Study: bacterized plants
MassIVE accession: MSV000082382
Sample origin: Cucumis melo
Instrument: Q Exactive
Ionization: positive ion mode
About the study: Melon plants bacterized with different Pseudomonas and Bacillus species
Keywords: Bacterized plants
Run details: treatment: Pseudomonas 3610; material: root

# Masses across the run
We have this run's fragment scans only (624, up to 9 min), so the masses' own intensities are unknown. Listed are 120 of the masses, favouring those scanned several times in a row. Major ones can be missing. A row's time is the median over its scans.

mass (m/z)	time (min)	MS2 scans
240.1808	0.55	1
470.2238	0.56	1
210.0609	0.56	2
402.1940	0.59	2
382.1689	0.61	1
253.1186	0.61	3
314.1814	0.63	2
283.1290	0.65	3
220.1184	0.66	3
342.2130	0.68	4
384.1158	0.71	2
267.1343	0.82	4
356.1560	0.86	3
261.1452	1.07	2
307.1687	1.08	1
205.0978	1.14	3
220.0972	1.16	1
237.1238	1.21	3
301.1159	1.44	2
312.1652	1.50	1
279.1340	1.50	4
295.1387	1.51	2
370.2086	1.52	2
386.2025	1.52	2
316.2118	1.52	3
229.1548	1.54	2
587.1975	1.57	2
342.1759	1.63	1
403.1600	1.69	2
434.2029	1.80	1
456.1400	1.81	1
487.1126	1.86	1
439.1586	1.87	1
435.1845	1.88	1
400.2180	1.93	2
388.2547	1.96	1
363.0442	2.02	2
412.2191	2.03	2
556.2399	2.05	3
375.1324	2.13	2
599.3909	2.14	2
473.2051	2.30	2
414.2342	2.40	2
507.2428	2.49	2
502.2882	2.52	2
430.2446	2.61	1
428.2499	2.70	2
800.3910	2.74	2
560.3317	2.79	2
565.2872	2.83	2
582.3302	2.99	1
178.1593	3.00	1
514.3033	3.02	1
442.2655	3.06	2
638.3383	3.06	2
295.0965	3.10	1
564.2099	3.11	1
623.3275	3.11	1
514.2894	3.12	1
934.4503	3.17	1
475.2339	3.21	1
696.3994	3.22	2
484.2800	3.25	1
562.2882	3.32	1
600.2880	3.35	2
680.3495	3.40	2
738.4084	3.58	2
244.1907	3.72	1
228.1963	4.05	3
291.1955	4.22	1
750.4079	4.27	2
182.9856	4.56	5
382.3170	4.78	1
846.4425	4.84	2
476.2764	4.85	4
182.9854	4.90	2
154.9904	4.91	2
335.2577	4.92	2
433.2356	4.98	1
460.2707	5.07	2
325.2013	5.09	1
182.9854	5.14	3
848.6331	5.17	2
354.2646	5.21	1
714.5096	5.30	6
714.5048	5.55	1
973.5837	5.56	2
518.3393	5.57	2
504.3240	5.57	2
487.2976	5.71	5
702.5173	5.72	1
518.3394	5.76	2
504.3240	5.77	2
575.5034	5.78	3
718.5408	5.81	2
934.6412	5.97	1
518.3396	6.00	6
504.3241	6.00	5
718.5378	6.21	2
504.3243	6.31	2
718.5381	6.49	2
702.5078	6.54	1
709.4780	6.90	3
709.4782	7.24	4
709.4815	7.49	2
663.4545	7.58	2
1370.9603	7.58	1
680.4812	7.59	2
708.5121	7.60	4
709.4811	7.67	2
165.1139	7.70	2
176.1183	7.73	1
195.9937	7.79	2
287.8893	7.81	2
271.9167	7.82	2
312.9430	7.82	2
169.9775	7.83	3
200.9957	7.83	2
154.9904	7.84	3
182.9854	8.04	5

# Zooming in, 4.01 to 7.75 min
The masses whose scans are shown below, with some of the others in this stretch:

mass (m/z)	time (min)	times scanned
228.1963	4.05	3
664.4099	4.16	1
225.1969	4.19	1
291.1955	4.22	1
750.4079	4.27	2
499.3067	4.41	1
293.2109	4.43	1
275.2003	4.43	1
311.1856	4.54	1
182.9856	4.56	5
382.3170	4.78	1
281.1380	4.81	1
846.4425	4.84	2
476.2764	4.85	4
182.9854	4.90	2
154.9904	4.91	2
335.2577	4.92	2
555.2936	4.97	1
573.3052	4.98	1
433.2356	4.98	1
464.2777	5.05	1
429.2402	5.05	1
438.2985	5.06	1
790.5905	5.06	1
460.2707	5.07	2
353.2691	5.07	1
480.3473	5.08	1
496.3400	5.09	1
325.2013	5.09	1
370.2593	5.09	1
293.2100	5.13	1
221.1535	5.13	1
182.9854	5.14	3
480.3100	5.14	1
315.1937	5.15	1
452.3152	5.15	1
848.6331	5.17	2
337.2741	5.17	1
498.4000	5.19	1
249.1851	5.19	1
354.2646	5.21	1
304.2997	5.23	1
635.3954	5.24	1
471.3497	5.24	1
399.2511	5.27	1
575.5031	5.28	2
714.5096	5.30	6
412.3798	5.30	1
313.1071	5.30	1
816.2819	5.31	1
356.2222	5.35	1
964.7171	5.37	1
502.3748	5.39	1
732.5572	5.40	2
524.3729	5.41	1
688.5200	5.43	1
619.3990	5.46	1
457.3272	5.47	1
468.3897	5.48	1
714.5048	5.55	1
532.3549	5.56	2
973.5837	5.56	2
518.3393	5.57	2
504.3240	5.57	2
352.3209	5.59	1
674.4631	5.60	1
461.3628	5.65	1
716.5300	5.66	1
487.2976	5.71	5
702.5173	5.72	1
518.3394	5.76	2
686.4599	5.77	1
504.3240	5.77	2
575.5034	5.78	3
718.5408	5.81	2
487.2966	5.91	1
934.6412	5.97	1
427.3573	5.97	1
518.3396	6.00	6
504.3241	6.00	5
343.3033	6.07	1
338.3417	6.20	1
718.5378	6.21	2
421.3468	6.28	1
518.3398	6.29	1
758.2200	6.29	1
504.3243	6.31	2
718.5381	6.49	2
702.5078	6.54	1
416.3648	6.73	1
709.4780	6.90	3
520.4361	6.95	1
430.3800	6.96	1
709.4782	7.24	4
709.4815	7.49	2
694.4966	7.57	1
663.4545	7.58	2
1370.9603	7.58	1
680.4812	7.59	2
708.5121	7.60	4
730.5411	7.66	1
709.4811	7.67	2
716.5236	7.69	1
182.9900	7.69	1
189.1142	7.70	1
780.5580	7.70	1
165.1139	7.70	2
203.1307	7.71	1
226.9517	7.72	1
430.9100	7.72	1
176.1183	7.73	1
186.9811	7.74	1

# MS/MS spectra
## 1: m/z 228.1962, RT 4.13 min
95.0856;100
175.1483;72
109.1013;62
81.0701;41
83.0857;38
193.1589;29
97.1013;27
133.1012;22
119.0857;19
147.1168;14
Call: Composition C13H26NO2+; not identified further. (p = 1.00)

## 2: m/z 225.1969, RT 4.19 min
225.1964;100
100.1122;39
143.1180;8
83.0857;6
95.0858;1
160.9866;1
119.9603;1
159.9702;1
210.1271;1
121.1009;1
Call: C13H24N2O, seen as [M+H]+; assigned to Dicyclohexylurea, O=C(NC1CCCCC1)NC1CCCCC1. (p = 0.97).
Candidates for C13H24N2O [M+H]+, with the chance of each: Dicyclohexylurea, O=C(NC1CCCCC1)NC1CCCCC1: 0.97; none of these: 0.03

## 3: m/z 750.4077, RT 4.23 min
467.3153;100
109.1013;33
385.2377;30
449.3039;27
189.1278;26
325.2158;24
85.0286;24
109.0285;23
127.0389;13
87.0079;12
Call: Ion C39H60NO13+, likely [M+NH4]+ of C39H56O13; structure open. (p = 0.78).
Candidates for C39H56O13 [M+NH4]+, with the chance of each: CC(C)=CC1CC(C)(O)C2C(CC3(C)C4CC=C5C(CC(OC6OC(COC(=O)CC(=O)O)C(O)C(O)C6O)C(=O)C5(C)C)C4(C)C(=O)CC23C)O1 (in silico): 0.17; none of these: 0.83

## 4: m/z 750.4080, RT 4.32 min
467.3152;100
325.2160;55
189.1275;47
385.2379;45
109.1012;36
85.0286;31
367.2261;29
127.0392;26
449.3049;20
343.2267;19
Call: Ion C39H60NO13+, likely [M+NH4]+ of C39H56O13; structure open. (p = 0.81).
Candidates for C39H56O13 [M+NH4]+, with the chance of each: CC(C)=CC1CC(C)(O)C2C(CC3(C)C4CC=C5C(CC(OC6OC(COC(=O)CC(=O)O)C(O)C(O)C6O)C(=O)C5(C)C)C4(C)C(=O)CC23C)O1 (in silico): 0.17; none of these: 0.83

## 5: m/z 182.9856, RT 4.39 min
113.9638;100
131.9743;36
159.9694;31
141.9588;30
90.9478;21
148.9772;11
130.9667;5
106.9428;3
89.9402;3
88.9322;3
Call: Reads as inorganic or metal-containing ion. (p = 0.80)

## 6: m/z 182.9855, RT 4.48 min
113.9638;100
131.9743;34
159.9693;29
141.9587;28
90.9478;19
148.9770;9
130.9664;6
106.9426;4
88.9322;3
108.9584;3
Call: Reads as inorganic or metal-containing ion. (p = 0.80)

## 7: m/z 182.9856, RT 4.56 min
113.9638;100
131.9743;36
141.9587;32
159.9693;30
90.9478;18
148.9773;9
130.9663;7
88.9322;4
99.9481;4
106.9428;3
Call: Reads as inorganic or metal-containing ion. (p = 0.80)

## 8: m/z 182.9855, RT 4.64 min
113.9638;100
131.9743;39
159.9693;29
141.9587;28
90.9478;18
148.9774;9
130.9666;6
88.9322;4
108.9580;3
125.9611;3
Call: Reads as inorganic or metal-containing ion. (p = 0.80)

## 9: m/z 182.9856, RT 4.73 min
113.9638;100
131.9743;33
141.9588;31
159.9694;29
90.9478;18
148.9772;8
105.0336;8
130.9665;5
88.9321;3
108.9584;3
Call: Reads as inorganic or metal-containing ion. (p = 0.80)

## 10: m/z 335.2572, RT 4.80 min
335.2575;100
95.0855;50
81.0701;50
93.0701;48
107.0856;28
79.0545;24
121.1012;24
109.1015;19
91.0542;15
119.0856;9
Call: A weak lead: MG 18:3, C21H36O4, [M+H-H2O]+. (p = 0.67)

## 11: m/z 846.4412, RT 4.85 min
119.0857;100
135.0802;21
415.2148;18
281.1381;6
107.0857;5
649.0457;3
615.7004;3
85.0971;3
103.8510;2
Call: Small ions: 119.0857 C9H11+, 107.0857 C8H11+.

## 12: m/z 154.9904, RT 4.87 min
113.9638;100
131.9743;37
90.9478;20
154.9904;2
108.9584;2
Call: Reads as inorganic or metal-containing ion. (p = 0.80)

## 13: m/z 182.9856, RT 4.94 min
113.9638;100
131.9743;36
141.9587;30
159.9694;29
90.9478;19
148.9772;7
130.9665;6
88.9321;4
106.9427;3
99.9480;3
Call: Reads as inorganic or metal-containing ion. (p = 0.80)

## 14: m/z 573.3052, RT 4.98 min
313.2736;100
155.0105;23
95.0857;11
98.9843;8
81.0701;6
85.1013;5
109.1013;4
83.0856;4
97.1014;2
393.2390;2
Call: Ion formula probably C25H50O12P+. This ion alone may not settle the call. (p = 0.75)

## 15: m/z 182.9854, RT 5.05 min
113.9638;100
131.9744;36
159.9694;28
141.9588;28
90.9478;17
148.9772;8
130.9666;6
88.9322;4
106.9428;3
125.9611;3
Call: Reads as inorganic or metal-containing ion. (p = 0.80)

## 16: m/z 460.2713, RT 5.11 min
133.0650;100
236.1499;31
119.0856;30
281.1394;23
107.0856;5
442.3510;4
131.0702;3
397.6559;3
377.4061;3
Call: Ion formula probably C26H38NO6+. (p = 0.84)

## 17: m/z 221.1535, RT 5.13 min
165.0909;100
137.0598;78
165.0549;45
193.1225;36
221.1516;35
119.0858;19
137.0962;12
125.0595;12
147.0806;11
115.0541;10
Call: Tentatively 2,6-Di-tert-butyl-1,4-benzoquinone, CC(C)(C)C1=CC(=O)C=C(C(C)(C)C)C1=O (C14H20O2, [M+H]+). (p = 0.60).
Candidates for C14H20O2 [M+H]+, with the chance of each: 2,6-Di-tert-butyl-1,4-benzoquinone, CC(C)(C)C1=CC(=O)C=C(C(C)(C)C)C1=O: 0.60; CC(C)(C)C1=CC(=O)C(C(C)(C)C)=CC1=O: 0.07; 2,2,5,7,8-Pentamethyl-6-chromanol, Cc1c(C)c2c(c(C)c1O)CCC(C)(C)O2: 0.06; 2,6-di(butan-2-yl)cyclohexa-2,5-diene-1,4-dione, CCC(C)C1=CC(=O)C=C(C(C)CC)C1=O: 0.04; none of these: 0.23

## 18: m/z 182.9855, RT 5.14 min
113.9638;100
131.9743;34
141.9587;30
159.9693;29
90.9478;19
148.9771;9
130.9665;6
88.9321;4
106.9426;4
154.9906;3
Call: Reads as inorganic or metal-containing ion. (p = 0.80)

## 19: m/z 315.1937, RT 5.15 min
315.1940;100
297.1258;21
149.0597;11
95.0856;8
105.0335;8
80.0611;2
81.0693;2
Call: Composition C18H28NaO3+; not identified further. This ion alone may not settle the call. (p = 0.98)

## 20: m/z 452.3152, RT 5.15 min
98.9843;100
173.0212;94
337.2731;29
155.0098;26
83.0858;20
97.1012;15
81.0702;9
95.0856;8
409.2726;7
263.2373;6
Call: Ranked ion formulas (unconfirmed): C22H47NO6P+, score 0.87. Top candidate: [M+H]+ of C22H46NO6P. Small ions: 97.1012 C7H13+, 95.0856 C7H11+, 83.0858 C6H11+, 81.0702 C6H9+.

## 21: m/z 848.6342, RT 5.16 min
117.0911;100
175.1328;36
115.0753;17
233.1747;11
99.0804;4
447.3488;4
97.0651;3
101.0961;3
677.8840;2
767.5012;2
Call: [M+NH4]+ of C42H86O15, probably CC(O)COC(C)COC(C)COC(C)COC(C)COC(C)COC(C)COC(C)COC(C)COC(C)COC(C)COC(C)COC(C)COC(C)CO. (p = 0.78). Likely class: Organooxygen compounds.
Candidates for C42H86O15 [M+NH4]+, with the chance of each: CC(O)COC(C)COC(C)COC(C)COC(C)COC(C)COC(C)COC(C)COC(C)COC(C)COC(C)COC(C)COC(C)COC(C)CO: 0.78; none of these: 0.22

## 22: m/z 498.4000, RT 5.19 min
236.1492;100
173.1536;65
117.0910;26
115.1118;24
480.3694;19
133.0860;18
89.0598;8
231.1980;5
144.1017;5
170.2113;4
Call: Composition C25H56NO8+; not identified further. (p = 0.95) Likely class: Organooxygen compounds. This scan alone may not settle the call.

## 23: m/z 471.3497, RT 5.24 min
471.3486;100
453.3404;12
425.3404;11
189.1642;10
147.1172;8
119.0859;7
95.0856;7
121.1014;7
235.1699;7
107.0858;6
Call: Ion C30H47O4+, likely [M+H]+ of C30H46O4; structure open. (p = 0.89)

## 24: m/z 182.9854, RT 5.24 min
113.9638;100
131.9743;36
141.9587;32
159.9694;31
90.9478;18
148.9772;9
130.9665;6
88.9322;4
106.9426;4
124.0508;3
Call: Reads as inorganic or metal-containing ion. (p = 0.80)

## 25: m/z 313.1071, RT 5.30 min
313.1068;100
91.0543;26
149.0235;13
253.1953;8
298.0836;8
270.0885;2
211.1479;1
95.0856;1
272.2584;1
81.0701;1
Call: Ion C18H17O5+, likely [M+H]+ of C18H16O5; structure open. (p = 0.85)

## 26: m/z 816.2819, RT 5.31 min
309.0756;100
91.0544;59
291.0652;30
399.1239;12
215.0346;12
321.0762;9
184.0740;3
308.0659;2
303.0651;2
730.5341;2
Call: Ion formula probably C50H42NO10+. (p = 0.67).
Candidates for C50H38O10 [M+NH4]+, with the chance of each: O=C(Cc1ccccc1)Oc1c(OC(=O)Cc2ccccc2)c(-c2ccc(O)cc2)c(OC(=O)Cc2ccccc2)c(OC(=O)Cc2ccccc2)c1-c1ccc(O)cc1: 0.45; none of these: 0.55

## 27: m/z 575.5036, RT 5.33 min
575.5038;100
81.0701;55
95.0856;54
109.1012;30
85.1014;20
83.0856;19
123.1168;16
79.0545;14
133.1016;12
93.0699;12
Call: Ion formula probably C37H67O4+. This spectrum alone may not be enough to confirm it. (p = 0.69)

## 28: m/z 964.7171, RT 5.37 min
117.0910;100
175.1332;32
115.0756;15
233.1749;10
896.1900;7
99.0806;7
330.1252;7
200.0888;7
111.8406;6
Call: [M+NH4]+ of C48H98O17, probably CC(O)COC(C)COC(C)COC(C)COC(C)COC(C)COC(C)COC(C)COC(C)COC(C)COC(C)COC(C)COC(C)COC(C)COC(C)COC(C)CO. (p = 0.74).
Candidates for C48H98O17 [M+NH4]+, with the chance of each: CC(O)COC(C)COC(C)COC(C)COC(C)COC(C)COC(C)COC(C)COC(C)COC(C)COC(C)COC(C)COC(C)COC(C)COC(C)COC(C)CO: 0.74; none of these: 0.26

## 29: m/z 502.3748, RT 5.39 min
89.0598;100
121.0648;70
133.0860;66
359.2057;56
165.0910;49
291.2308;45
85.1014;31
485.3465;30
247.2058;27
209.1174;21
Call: Ion C27H52NO7+, likely [M+NH4]+ of C27H48O7; structure open. (p = 0.99).
Candidates for C27H48O7 [M+NH4]+, with the chance of each: CCCCCCC(C)(C)c1ccc(OCCOCCOCCOCCOCCOCCO)cc1: 0.21; CCCCCCCCCc1ccc(OCCOCCOCCOCCOCCOCCO)cc1: 0.14; none of these: 0.65

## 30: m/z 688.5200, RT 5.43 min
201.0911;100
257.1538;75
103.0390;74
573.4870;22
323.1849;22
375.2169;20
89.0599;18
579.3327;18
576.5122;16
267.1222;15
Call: Ion C34H74NO12+, likely [M+NH4]+ of C34H70O12; structure open. (p = 0.87). Likely class: Organooxygen compounds. This scan alone may not settle the call.
Candidates for C34H70O12 [M+NH4]+, with the chance of each: CCCCCCCCCCCCOCCOCCOCCOCCOCCOCCOCCOCCOCCOCCOCCO: 0.41; none of these: 0.59

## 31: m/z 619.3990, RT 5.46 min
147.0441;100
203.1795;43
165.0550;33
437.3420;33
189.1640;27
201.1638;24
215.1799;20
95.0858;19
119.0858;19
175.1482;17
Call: Tentatively 3-O-cis-Coumaroylmaslinic acid, CC1(C)CCC2(C(=O)O)CCC3(C)C(=CCC4C5(C)CC(O)C(OC(=O)C=Cc6ccc(O)cc6)C(C)(C)C5CCC43C)C2C1 or a related isomer (C39H54O6, [M+H]+). (p = 0.52).
Candidates for C39H54O6 [M+H]+, with the chance of each: 3-O-cis-Coumaroylmaslinic acid, CC1(C)CCC2(C(=O)O)CCC3(C)C(=CCC4C5(C)CC(O)C(OC(=O)C=Cc6ccc(O)cc6)C(C)(C)C5CCC43C)C2C1: 0.17; CC1CCC2(C(=O)O)CCC3(C)C(=CCC4C5(C)CC(O)C(OC(=O)C=Cc6ccc(O)cc6)C(C)(C)C5CCC43C)C2C1C: 0.09; none of these: 0.74

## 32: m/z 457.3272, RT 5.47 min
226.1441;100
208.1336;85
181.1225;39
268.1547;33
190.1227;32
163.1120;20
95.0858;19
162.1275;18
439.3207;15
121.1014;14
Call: Ranked ion formulas (unconfirmed): C24H45N2O6+, score 0.47. Small ions: 163.1120 C11H15O+, 162.1275 C11H16N+, 121.1014 C9H13+, 95.0858 C7H11+.

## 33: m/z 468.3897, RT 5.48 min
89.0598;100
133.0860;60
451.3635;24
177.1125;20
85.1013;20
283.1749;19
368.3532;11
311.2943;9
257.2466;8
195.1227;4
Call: Ion C24H54NO7+, likely [M+NH4]+ of C24H50O7; structure open. (p = 0.81).
Candidates for C24H50O7 [M+NH4]+, with the chance of each: Hexaethylene glycol monododecyl ether, CCCCCCCCCCCCOCCOCCOCCOCCOCCOCCO: 0.38; CCCCCCCCCCC(C)OCCOCCOCCOCCOCCOCCO (in silico): 0.05; none of these: 0.57

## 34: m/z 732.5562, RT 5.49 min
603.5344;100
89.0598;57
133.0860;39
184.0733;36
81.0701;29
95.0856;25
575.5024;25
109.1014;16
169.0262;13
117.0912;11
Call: Composition C40H79NO8P+; not identified further. This scan alone may not settle the call. (p = 0.91)

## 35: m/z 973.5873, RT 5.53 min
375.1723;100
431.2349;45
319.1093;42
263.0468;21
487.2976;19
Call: Ion formula probably C58H87O8P2+. (p = 0.83)

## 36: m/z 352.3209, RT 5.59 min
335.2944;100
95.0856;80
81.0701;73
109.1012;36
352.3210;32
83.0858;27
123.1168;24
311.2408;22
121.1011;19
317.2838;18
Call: A weak lead: FA 22:3, C22H38O2, [M+NH4]+. (p = 0.54)

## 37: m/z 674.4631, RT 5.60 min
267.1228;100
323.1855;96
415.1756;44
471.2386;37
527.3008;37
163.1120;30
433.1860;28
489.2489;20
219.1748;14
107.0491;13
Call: [M+NH4]+ of C39H60O8, probably CC(C)(C)c1cc(CCC(=O)OCC(CO)(CO)COC(=O)CCc2cc(C(C)(C)C)c(O)c(C(C)(C)C)c2)cc(C(C)(C)C)c1O. (p = 0.77). Likely class: Benzene and substituted derivatives.
Candidates for C39H60O8 [M+NH4]+, with the chance of each: CC(C)(C)c1cc(CCC(=O)OCC(CO)(CO)COC(=O)CCc2cc(C(C)(C)C)c(O)c(C(C)(C)C)c2)cc(C(C)(C)C)c1O: 0.77; none of these: 0.23

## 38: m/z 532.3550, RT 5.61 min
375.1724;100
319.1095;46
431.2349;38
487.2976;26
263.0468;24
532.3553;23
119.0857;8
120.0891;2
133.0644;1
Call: Ranked ion formulas (unconfirmed): C31H51NO4P+, score 0.25. Losses from the precursor: C2H7N to 487.2976. Small ions: 119.0857 C9H11+.

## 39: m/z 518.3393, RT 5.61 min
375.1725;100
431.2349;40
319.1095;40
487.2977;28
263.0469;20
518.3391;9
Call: Ranked ion formulas (unconfirmed): C30H49NO4P+, score 0.22. Losses from the precursor: CH5N to 487.2977.

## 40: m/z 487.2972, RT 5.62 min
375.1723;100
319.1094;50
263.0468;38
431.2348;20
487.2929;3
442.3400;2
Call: Tentatively CC(C)(C)c1cc2c(c(C(C)(C)C)c1)OP(=O)(O)Oc1c(cc(C(C)(C)C)cc1C(C)(C)C)C2 (C29H43O4P, [M+H]+). (p = 0.54).
Candidates for C29H43O4P [M+H]+, with the chance of each: CC(C)(C)c1cc2c(c(C(C)(C)C)c1)OP(=O)(O)Oc1c(cc(C(C)(C)C)cc1C(C)(C)C)C2: 0.54; CC(C)(C)c1ccc2c(C(C)(C)C)c1Cc1c(C(C)(C)C)ccc(c1C(C)(C)C)OP(=O)(O)O2: 0.04; COP1(=O)Oc2c(cc(C(C)(C)C)cc2C(C)(C)C)-c2cc(C(C)(C)C)cc(C(C)(C)C)c2O1: 0.04; CC(C)(C)c1cc2c(c(C(C)(C)C)c1)Cc1c(cc(C(C)(C)C)cc1C(C)(C)C)OP(=O)(O)O2: 0.04; none of these: 0.34

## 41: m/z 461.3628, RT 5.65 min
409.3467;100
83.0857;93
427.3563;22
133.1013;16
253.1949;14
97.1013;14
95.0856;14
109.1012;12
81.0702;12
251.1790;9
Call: Composition C29H49O4+; not identified further. (p = 0.99)

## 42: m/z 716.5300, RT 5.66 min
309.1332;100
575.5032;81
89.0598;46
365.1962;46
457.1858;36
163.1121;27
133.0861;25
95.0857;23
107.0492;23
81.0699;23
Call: Ranked ion formulas (unconfirmed): C39H74NO10+, score 0.22. Small ions: 163.1121 C11H15O+, 133.0861 C6H13O3+, 107.0492 C7H7O+, 95.0857 C7H11+, 89.0598 C4H9O2+. Possible markers: 133.0861 (polyethylene glycol unit), 89.0598 (polyethylene glycol unit).

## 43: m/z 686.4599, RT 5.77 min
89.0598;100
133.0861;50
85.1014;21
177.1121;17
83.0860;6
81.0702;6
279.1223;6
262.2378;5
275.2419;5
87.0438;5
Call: Ion formula probably C40H64NO8+. This scan alone may not settle the call. (p = 0.65).
Candidates for C40H60O8 [M+NH4]+, with the chance of each: CC(C)(C)c1cc(CCC(=O)OCC2(COC(=O)CCc3cc(C(C)(C)C)c(O)c(C(C)(C)C)c3)COCOC2)cc(C(C)(C)C)c1O (in silico): 0.12; CC(COC=O)(COC(=O)CCc1cc(C(C)(C)C)c(O)c(C(C)(C)C)c1)COC(=O)CCc1cc(C(C)(C)C)c(O)c(C(C)(C)C)c1: 0.03; none of these: 0.85

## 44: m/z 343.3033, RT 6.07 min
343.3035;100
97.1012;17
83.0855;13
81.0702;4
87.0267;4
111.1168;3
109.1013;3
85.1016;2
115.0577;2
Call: Ranked ion formulas (unconfirmed): C21H43OS+, score 0.83. Top candidate: [M+H]+ of C21H42OS. Small ions: 111.1168 C8H15+, 109.1013 C8H13+, 97.1012 C7H13+, 83.0855 C6H11+, 81.0702 C6H9+.

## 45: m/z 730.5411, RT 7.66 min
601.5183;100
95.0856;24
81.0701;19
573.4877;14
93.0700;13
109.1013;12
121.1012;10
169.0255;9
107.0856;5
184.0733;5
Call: Ion formula probably C40H77NO8P+. (p = 0.55)

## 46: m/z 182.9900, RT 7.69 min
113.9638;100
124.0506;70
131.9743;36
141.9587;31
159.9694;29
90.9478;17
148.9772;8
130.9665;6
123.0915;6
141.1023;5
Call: Reads as inorganic or metal-containing ion. (p = 0.80)

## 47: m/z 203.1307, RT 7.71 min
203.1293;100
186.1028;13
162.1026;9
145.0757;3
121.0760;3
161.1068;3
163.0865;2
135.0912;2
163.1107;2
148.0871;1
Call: Ion formula probably C11H15N4+. (p = 0.84)

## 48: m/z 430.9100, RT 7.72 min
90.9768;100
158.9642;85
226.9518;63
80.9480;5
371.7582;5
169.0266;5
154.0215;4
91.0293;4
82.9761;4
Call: Reads as salt cluster ion. (p = 0.80)

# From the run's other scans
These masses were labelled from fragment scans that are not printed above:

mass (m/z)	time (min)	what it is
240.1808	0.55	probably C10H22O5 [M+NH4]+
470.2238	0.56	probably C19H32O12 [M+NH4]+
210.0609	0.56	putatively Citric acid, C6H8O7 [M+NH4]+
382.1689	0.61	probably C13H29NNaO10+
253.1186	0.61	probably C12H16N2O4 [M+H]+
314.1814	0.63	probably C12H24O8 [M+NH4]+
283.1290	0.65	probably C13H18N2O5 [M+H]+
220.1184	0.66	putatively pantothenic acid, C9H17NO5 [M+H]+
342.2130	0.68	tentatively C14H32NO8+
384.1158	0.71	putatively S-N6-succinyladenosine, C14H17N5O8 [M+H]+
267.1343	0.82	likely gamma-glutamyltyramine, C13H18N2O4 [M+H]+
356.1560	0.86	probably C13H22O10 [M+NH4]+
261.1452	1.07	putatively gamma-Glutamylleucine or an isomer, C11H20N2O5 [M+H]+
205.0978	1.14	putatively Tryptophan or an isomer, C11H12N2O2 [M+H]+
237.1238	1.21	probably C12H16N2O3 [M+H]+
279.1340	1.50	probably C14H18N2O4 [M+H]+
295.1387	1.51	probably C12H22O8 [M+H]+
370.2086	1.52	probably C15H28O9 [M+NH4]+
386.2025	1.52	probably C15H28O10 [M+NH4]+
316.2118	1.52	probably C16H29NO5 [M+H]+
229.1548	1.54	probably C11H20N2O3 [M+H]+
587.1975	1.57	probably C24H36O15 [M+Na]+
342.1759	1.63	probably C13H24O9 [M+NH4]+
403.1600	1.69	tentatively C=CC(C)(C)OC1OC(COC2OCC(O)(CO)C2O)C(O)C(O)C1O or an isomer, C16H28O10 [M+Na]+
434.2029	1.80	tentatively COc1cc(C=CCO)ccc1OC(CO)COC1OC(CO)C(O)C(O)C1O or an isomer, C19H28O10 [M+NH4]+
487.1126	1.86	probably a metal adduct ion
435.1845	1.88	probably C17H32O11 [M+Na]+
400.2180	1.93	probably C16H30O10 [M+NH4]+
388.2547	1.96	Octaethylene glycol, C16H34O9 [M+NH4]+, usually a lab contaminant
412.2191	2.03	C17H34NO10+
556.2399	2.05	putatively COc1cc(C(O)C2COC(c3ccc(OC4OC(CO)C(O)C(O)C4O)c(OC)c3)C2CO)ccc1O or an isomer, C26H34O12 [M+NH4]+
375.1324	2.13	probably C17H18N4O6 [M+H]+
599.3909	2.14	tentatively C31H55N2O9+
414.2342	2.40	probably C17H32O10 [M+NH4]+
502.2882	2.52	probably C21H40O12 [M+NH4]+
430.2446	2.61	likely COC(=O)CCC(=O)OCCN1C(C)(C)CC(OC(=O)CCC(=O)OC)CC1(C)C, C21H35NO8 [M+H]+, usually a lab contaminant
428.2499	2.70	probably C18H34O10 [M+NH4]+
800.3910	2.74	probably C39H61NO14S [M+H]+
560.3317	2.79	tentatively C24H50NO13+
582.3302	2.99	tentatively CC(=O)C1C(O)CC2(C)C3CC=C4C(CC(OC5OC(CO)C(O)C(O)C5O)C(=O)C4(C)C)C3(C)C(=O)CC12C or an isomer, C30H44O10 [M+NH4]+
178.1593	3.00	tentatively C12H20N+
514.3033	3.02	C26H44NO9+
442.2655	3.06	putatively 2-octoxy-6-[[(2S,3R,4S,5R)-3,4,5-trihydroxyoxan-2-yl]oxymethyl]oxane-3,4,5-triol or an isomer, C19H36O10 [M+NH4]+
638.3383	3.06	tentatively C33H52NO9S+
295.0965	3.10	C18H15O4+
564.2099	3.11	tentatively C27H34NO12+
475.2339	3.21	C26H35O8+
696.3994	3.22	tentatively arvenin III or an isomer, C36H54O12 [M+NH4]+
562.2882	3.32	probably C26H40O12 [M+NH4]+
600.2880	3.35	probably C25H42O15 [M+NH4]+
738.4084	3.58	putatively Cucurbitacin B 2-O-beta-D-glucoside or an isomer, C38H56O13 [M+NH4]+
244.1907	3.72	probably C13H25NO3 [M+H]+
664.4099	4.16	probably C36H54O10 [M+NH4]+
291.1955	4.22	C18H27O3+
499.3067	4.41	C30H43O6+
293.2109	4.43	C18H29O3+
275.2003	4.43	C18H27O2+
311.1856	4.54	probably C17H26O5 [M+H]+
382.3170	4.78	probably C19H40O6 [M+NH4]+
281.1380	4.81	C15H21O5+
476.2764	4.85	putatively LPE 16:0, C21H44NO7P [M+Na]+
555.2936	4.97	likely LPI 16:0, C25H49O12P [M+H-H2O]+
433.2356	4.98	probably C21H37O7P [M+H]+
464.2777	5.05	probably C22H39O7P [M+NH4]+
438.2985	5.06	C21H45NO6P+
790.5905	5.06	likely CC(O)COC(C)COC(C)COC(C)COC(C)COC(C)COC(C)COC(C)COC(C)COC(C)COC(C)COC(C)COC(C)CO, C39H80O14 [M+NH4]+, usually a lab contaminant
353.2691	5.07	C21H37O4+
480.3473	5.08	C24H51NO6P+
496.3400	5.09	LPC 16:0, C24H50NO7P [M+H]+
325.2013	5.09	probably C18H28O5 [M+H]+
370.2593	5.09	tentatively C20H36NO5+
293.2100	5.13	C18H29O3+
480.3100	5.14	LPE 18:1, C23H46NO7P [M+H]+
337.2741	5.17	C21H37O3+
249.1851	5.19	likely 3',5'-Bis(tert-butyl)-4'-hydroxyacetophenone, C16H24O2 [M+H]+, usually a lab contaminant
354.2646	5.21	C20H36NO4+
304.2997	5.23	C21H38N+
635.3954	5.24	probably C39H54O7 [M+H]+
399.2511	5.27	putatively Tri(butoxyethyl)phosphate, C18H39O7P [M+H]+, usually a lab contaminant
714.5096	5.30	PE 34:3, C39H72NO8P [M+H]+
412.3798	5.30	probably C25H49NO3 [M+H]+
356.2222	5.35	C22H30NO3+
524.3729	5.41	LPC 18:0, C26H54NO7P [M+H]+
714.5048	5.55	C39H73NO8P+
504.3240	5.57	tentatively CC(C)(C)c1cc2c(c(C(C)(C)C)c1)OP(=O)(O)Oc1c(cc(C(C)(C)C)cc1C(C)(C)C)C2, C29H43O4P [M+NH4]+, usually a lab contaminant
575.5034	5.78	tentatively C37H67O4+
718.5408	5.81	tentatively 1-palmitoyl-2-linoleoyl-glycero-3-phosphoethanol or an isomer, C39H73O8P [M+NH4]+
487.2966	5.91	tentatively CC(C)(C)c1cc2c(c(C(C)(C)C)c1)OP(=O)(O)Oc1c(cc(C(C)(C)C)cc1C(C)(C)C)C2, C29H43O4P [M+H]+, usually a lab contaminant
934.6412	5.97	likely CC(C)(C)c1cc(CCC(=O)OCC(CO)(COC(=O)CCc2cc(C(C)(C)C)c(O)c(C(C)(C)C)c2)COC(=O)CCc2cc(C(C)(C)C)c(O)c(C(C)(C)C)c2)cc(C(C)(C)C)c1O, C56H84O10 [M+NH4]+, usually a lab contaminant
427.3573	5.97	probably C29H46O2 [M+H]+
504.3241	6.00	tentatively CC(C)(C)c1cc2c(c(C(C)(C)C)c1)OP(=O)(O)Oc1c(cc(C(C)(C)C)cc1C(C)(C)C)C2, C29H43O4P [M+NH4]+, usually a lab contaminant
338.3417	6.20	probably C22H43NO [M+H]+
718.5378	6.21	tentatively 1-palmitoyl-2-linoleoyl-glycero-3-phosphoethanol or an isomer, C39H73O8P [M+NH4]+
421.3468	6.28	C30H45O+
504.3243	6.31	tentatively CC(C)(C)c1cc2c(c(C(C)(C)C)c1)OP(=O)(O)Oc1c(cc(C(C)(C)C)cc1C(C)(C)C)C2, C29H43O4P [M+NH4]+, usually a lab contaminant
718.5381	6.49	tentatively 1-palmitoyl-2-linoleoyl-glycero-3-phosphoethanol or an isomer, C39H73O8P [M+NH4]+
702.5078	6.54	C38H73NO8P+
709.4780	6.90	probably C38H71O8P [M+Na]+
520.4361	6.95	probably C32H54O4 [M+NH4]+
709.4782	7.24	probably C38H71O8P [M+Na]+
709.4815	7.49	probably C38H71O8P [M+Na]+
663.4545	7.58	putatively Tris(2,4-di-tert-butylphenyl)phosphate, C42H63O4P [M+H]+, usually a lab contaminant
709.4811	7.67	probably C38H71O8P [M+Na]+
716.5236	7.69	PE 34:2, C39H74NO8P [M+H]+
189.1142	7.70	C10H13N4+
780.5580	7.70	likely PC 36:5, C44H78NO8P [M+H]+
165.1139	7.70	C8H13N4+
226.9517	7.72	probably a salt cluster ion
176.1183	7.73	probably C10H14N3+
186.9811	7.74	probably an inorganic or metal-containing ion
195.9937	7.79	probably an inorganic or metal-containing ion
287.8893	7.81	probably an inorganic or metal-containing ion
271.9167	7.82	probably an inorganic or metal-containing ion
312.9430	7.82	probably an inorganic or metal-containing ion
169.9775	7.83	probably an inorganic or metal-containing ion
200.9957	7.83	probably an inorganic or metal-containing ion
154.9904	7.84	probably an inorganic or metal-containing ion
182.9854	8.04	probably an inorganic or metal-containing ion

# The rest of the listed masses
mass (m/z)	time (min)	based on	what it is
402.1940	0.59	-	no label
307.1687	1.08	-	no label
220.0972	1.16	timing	probably [M+H-NH3]+ of the molecule that gives 237.1238 (C12H16N2O3)
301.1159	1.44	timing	probably [M+Na]+ of the molecule that gives 279.1340 (C14H18N2O4)
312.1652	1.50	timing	probably [M+NH4]+ of the molecule that gives 295.1387 (C12H22O8)
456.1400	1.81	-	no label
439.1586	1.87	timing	probably [M+Na]+ of the molecule that gives 434.2029 (tentatively COc1cc(C=CCO)ccc1OC(CO)COC1OC(CO)C(O)C(O)C1O or an isomer)
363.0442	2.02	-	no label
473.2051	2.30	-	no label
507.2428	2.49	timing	probably [M+Na]+ of the molecule that gives 502.2882 (C21H40O12)
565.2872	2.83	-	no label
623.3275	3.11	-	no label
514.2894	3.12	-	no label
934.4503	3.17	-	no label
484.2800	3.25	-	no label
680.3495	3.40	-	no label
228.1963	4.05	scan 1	C13H26NO2+
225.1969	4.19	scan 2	Dicyclohexylurea, C13H24N2O [M+H]+, usually a lab contaminant
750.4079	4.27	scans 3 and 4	probably C39H56O13 [M+NH4]+
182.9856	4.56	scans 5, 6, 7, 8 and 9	probably an inorganic or metal-containing ion
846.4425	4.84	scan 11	no label
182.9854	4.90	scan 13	probably an inorganic or metal-containing ion
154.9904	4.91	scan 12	probably an inorganic or metal-containing ion
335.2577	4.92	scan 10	tentatively MG 18:3, C21H36O4 [M+H-H2O]+
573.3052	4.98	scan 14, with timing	probably [M+H]+ of the molecule that gives 555.2936 (likely LPI 16:0)
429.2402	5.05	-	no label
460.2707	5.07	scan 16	tentatively C26H38NO6+
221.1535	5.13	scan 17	tentatively 2,6-Di-tert-butyl-1,4-benzoquinone, C14H20O2 [M+H]+, usually a lab contaminant
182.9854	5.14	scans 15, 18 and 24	probably an inorganic or metal-containing ion
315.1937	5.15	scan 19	probably C18H28NaO3+
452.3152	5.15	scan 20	no label
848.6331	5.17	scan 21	likely CC(O)COC(C)COC(C)COC(C)COC(C)COC(C)COC(C)COC(C)COC(C)COC(C)COC(C)COC(C)COC(C)COC(C)CO, C42H86O15 [M+NH4]+, usually a lab contaminant
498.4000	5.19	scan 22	probably C25H56NO8+
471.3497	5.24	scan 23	probably C30H46O4 [M+H]+
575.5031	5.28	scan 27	tentatively C37H67O4+
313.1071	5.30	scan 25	probably C18H16O5 [M+H]+
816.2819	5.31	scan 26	tentatively C50H42NO10+
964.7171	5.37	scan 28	likely CC(O)COC(C)COC(C)COC(C)COC(C)COC(C)COC(C)COC(C)COC(C)COC(C)COC(C)COC(C)COC(C)COC(C)COC(C)COC(C)CO, C48H98O17 [M+NH4]+, usually a lab contaminant
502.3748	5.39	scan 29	probably C27H48O7 [M+NH4]+
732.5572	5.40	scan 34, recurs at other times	probably C40H79NO8P+ (perhaps background, or a peak's tail)
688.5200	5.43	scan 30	probably C34H70O12 [M+NH4]+
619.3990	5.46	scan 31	tentatively 3-O-cis-Coumaroylmaslinic acid or an isomer, C39H54O6 [M+H]+
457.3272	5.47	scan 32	no label
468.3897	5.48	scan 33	probably C24H50O7 [M+NH4]+
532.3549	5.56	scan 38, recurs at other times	no label (perhaps background, or a peak's tail)
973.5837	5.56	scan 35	tentatively C58H87O8P2+
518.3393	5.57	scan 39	no label
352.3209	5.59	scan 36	tentatively FA 22:3, C22H38O2 [M+NH4]+
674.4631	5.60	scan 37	likely CC(C)(C)c1cc(CCC(=O)OCC(CO)(CO)COC(=O)CCc2cc(C(C)(C)C)c(O)c(C(C)(C)C)c2)cc(C(C)(C)C)c1O, C39H60O8 [M+NH4]+, usually a lab contaminant
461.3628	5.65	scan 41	C29H49O4+
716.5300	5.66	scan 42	no label
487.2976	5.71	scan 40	tentatively CC(C)(C)c1cc2c(c(C(C)(C)C)c1)OP(=O)(O)Oc1c(cc(C(C)(C)C)cc1C(C)(C)C)C2, C29H43O4P [M+H]+, usually a lab contaminant
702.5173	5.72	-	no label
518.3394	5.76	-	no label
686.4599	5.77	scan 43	tentatively C40H64NO8+
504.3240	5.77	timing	probably [M+NH4]+ of the molecule that gives 487.2976 (C29H43O4P), usually a lab contaminant
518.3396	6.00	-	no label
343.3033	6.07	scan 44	no label
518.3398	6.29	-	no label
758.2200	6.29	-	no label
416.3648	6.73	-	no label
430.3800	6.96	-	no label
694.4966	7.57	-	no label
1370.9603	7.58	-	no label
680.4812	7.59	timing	probably [M+NH4]+ of the molecule that gives 663.4545 (putatively Tris(2,4-di-tert-butylphenyl)phosphate), usually a lab contaminant
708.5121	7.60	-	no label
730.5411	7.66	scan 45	tentatively C40H77NO8P+
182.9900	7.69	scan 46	probably an inorganic or metal-containing ion
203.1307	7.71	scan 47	tentatively C11H15N4+
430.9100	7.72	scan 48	probably a salt cluster ion

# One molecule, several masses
- At 1.21 min, 2 masses probably come from one molecule, C12H16N2O3: 237.1238 [M+H]+ and 220.0972 [M+H-NH3]+.
- At 1.50 min, 2 masses probably come from one molecule, C14H18N2O4: 279.1340 [M+H]+ and 301.1159 [M+Na]+.
- At 1.51 min, 2 masses probably come from one molecule, C12H22O8: 295.1387 [M+H]+ and 312.1652 [M+NH4]+.
- At 1.80 min, 2 masses probably come from one molecule, tentatively COc1cc(C=CCO)ccc1OC(CO)COC1OC(CO)C(O)C(O)C1O or an isomer (C19H28O10): 434.2029 [M+NH4]+ and 439.1586 [M+Na]+.
- At 2.52 min, 2 masses probably come from one molecule, C21H40O12: 502.2882 [M+NH4]+ and 507.2428 [M+Na]+.
- At 4.97 min, 2 masses probably come from one molecule, likely LPI 16:0 (C25H49O12P): 555.2936 [M+H-H2O]+ and 573.3052 [M+H]+.
- At 5.71 min, 2 masses probably come from one molecule, tentatively CC(C)(C)c1cc2c(c(C(C)(C)C)c1)OP(=O)(O)Oc1c(cc(C(C)(C)C)cc1C(C)(C)C)C2 (C29H43O4P), usually a lab contaminant: 487.2976 [M+H]+ and 504.3240 [M+NH4]+.
- At 7.58 min, 2 masses probably come from one molecule, putatively Tris(2,4-di-tert-butylphenyl)phosphate (C42H63O4P), usually a lab contaminant: 663.4545 [M+H]+ and 680.4812 [M+NH4]+.